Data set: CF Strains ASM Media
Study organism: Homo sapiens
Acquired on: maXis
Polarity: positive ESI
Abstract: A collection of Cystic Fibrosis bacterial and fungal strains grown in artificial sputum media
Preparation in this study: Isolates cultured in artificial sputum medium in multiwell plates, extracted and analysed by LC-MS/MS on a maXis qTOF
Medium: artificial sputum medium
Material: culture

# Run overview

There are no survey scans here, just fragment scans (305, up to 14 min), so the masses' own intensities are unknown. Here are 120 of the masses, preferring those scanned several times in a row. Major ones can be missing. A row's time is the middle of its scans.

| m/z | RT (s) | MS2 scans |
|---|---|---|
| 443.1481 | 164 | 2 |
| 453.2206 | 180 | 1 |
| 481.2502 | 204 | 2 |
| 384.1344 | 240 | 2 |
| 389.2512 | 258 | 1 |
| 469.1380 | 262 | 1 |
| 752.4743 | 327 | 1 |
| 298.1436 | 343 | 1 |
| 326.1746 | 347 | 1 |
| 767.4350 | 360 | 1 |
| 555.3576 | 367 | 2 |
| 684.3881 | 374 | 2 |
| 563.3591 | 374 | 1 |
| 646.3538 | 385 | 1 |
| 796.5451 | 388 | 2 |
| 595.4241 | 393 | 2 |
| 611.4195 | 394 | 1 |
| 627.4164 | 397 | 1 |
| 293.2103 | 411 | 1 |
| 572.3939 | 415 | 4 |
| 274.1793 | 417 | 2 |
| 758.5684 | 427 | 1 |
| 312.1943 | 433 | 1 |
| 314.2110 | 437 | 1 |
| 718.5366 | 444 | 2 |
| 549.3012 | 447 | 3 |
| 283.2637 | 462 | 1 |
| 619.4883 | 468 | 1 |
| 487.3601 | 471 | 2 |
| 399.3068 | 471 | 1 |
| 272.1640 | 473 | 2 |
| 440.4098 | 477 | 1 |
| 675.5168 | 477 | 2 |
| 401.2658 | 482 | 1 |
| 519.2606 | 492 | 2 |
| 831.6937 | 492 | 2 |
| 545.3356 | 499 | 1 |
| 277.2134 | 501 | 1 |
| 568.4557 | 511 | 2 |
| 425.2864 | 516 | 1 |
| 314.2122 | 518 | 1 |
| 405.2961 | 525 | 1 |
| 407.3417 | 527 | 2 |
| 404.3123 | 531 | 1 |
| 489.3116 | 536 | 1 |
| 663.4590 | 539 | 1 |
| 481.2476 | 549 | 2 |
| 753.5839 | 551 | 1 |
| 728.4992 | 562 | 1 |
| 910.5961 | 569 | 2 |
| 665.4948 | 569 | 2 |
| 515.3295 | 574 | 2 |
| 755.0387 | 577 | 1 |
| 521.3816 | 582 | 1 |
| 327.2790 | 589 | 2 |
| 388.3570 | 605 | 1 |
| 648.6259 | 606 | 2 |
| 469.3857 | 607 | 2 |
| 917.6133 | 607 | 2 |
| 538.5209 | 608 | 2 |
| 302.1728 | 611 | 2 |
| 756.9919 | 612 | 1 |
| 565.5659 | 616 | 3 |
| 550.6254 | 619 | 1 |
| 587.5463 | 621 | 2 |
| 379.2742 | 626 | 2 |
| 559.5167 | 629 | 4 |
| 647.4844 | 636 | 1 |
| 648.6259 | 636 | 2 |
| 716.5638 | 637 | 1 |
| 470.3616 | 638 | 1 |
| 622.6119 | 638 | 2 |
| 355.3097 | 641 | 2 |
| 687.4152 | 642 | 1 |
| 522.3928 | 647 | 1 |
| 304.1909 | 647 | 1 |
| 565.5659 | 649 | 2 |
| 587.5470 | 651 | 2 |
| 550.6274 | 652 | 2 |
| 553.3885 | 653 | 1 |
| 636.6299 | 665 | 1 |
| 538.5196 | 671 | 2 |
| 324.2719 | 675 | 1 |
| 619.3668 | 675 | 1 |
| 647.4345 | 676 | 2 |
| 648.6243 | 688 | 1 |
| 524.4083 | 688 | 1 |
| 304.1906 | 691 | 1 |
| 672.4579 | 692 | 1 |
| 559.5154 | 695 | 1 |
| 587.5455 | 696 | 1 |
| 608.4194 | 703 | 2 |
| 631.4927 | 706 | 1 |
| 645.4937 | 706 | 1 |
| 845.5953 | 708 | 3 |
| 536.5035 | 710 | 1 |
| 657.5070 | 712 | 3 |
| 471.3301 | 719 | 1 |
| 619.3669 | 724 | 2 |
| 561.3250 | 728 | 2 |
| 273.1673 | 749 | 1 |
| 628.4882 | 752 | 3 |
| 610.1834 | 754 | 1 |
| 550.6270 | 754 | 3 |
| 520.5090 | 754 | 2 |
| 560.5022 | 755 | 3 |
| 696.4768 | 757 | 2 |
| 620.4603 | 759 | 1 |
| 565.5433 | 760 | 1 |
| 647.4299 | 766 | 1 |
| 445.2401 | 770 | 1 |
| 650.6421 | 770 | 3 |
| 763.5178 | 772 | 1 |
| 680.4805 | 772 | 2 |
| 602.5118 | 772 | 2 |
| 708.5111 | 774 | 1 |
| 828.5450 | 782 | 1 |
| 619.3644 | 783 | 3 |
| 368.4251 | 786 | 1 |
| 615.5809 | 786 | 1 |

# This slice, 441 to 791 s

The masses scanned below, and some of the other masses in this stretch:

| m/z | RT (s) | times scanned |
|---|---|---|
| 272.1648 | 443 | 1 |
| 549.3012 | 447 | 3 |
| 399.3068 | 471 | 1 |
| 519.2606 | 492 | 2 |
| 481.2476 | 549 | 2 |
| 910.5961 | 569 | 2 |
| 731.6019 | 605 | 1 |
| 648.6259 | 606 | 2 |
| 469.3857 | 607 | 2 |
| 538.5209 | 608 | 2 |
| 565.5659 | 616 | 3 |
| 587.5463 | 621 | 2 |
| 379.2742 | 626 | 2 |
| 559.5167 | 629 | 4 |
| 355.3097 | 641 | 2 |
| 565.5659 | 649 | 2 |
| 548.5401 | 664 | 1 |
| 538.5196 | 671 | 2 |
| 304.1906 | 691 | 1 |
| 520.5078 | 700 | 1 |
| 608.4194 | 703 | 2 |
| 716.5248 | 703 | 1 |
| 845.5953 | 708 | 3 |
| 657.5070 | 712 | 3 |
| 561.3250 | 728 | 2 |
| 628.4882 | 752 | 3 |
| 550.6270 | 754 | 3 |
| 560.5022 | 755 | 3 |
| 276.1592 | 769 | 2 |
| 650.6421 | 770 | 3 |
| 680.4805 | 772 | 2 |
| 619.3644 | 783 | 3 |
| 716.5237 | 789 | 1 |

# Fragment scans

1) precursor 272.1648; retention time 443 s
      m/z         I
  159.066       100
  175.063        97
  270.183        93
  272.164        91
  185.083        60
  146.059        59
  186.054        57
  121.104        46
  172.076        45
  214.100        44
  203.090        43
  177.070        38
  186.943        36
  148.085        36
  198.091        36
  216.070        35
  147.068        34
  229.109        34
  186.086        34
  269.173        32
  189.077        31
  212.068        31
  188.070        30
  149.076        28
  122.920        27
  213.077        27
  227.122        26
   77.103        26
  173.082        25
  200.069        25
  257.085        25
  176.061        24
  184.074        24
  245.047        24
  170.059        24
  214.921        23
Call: C17H22NO2+; most likely C17H21NO2 as [M+H]+. No structure assigned.

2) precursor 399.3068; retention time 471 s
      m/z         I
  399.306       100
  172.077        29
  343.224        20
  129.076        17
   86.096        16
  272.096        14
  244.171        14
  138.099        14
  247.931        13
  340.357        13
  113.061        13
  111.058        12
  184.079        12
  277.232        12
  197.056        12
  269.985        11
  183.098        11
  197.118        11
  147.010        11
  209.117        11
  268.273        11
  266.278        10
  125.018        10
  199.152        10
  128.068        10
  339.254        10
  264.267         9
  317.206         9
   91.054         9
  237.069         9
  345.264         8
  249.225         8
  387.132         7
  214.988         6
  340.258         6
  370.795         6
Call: By mass alone: 113.061 C6H9O2+, 86.096 C5H12N+. Possible markers: 86.096 (leucine or isoleucine immonium).

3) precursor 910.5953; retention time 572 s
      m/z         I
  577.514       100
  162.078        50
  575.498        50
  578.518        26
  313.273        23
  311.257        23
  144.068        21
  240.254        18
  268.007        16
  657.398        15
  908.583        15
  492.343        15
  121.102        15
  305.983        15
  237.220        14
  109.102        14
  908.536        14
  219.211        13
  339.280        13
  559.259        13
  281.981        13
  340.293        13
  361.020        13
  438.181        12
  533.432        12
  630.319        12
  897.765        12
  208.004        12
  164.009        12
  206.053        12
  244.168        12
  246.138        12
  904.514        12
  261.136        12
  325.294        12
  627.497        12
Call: By mass alone: 121.102 C9H13+, 109.102 C8H13+.

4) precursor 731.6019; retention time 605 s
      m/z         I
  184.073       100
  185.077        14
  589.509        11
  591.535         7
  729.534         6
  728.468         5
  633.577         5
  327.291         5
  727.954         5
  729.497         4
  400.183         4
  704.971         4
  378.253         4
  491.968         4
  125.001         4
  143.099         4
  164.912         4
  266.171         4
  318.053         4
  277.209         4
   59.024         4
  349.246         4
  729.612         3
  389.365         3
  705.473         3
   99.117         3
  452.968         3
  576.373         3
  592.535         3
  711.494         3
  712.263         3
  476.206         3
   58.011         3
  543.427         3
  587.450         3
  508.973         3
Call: Tentative composition C41H84N2O6P+. (p = 0.90).
Peak formulas, by exact mass: 184.073 C5H15NO4P+

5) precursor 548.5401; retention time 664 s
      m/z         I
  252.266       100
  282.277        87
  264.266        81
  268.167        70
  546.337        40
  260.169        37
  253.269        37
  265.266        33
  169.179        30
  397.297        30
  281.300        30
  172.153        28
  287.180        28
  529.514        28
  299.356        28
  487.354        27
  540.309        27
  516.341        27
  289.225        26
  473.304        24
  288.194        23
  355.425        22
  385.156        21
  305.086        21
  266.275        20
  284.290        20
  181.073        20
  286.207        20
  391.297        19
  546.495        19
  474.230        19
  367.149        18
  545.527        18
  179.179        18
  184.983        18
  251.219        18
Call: Cer 18:1;O2/18:0, C36H71NO3, [M+H-H2O]+; ceramide by its class-specific fragments. Double-bond positions are not determined.
Peak formulas, by exact mass: 282.277 C18H36NO+; 264.266 C18H34N+; 179.179 C13H23+

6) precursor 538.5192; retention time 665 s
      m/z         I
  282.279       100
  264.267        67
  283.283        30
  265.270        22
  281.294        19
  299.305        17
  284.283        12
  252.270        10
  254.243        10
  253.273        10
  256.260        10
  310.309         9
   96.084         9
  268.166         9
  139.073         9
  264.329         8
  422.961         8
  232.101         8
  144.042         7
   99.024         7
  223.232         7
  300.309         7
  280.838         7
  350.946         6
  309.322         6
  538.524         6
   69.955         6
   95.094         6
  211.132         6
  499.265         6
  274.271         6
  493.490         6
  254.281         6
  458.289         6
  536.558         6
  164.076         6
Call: Cer 18:1;O2/16:0, C34H67NO3, [M+H]+; ceramide by its class-specific fragments.
Peak formulas, by exact mass: 538.524 C34H68NO3+ (precursor); 310.309 C20H40NO+; 282.279 C18H36NO+; 264.267 C18H34N+; 252.270 C17H34N+; 211.132 C12H19O3+

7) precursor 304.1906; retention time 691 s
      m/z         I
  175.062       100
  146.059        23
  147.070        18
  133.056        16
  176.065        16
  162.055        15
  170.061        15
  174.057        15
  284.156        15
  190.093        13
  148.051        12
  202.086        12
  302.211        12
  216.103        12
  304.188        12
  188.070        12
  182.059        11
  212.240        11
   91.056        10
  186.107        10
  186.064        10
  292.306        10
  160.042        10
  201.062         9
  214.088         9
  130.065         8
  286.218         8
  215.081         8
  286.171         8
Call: Ion formula C18H26NO3+; adduct and structure open. (p = 0.97).
Peak formulas, by exact mass: 304.188 C18H26NO3+ (precursor); 216.103 C13H14NO2+ (loss of C5H12O); 202.086 C12H12NO2+ (loss of C6H14O); 188.070 C11H10NO2+ (loss of C7H16O); 162.055 C9H8NO2+ (loss of C9H18O); 146.059 C9H8NO+ (loss of C9H18O2); 130.065 C9H8N+ (loss of C9H18O3); 91.056 C7H7+

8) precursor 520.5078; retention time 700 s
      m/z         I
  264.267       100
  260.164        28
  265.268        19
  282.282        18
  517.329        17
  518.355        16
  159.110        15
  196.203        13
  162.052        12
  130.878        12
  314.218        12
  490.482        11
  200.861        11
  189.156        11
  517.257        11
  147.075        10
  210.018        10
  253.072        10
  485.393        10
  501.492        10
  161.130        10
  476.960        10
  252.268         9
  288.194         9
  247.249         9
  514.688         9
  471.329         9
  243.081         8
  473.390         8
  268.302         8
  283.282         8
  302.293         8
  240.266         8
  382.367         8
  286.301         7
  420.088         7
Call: Fragments are those of a ceramide. Mass fits Cer 18:1;O2/16:0, C34H67NO3, as [M+H-H2O]+. Double-bond positions are not determined.
Peak formulas, by exact mass: 382.367 C24H48NO2+ (loss of C10H18); 264.267 C18H34N+; 252.268 C17H34N+

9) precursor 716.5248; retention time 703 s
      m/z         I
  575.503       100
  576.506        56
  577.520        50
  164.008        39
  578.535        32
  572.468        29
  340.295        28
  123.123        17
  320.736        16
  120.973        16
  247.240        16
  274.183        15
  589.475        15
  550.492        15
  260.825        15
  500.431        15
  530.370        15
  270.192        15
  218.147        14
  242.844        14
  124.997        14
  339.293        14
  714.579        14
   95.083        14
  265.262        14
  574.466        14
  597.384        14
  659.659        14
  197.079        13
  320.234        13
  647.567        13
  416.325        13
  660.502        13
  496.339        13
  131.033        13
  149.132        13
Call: Lipid: PE 34:2 (C39H74NO8P, [M+H]+).
Peak formulas, by exact mass: 660.502 C36H71NO7P+ (loss of C3H4O); 589.475 C37H66O3P+; 577.520 C37H69O4+ (loss of C2H6NO4P); 575.503 C37H67O4+ (loss of C2H8NO4P); 572.468 C36H62NO4+; 550.492 C31H69NO4P+ (loss of C8H6O4); 500.431 C29H58NO5+; 496.339 C24H51NO7P+; 320.234 C16H35NO3P+; 247.240 C18H31+; 197.079 C10H13O4+; 149.132 C11H17+; 131.033 C5H7O4+

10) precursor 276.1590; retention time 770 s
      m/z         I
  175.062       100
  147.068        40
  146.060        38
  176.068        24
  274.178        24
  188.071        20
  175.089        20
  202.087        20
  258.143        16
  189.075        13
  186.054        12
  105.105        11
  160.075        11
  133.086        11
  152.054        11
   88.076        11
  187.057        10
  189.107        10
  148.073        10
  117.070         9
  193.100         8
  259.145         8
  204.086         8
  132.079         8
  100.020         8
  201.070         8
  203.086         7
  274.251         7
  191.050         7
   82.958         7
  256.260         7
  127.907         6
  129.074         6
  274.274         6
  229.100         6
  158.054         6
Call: C16H22NO3+; most likely C16H21NO3 as [M+H]+. No structure assigned. (p = 0.91).
Peak formulas, by exact mass: 202.087 C12H12NO2+ (loss of C4H10O); 193.100 C15H13+; 188.071 C11H10NO2+ (loss of C5H12O); 160.075 C10H10NO+ (loss of C6H12O2); 146.060 C9H8NO+ (loss of C7H14O2); 117.070 C9H9+ (loss of C7H13NO3); 88.076 C4H10NO+ (loss of C12H12O2)

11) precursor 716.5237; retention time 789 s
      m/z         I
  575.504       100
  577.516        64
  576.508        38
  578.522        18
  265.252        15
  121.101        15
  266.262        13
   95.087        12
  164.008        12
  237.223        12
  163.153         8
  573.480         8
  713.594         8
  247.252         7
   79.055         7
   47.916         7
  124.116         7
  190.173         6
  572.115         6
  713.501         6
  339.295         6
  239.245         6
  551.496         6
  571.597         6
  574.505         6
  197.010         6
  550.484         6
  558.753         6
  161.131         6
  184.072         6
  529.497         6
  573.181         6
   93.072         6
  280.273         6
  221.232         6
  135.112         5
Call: Ion formula C39H75NO8P+; adduct and structure open. (p = 0.99). Class: Glycerophospholipids.
Peak formulas, by exact mass: 577.516 C37H69O4+ (loss of C2H6NO4P); 575.504 C37H67O4+ (loss of C2H8NO4P); 550.484 C34H64NO4+ (loss of C5H11O4P); 529.497 C36H65O2+ (loss of C3H10NO6P); 265.252 C18H33O+; 237.223 C16H29O+; 184.072 C5H15NO4P+; 121.101 C9H13+; 95.087 C7H11+; 79.055 C6H7+

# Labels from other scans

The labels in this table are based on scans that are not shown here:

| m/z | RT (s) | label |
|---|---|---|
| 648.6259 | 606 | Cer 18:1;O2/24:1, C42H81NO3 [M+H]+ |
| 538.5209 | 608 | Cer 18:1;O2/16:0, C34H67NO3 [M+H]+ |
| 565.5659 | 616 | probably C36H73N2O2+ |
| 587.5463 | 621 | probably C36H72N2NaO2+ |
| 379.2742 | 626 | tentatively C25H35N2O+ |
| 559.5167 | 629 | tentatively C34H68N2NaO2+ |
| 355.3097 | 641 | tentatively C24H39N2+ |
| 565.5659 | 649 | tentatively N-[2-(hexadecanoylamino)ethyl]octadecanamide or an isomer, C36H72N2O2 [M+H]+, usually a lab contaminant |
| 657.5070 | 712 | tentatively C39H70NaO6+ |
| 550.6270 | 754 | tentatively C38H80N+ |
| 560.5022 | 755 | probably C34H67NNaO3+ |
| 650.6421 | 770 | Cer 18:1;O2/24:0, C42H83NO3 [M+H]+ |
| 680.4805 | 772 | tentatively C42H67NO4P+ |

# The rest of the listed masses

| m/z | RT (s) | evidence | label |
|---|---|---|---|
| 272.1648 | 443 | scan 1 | probably C17H21NO2 [M+H]+ |
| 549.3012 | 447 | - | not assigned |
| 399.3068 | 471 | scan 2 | not assigned |
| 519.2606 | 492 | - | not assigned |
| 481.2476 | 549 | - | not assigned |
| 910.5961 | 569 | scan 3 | not assigned |
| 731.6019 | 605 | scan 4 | tentatively C41H84N2O6P+ |
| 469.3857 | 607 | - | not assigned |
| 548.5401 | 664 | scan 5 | Cer 18:1;O2/18:0, C36H71NO3 [M+H-H2O]+ |
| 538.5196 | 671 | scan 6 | Cer 18:1;O2/16:0, C34H67NO3 [M+H]+ |
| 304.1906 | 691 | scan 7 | C18H26NO3+ |
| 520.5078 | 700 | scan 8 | Cer 18:1;O2/16:0, C34H67NO3 [M+H-H2O]+ |
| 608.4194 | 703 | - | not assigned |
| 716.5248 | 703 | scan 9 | PE 34:2, C39H74NO8P [M+H]+ |
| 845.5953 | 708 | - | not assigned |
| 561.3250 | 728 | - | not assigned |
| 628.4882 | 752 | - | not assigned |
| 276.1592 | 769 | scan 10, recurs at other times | probably C16H21NO3 [M+H]+ (perhaps background, or a peak's tail) |
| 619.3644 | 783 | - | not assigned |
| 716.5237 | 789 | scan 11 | C39H75NO8P+ |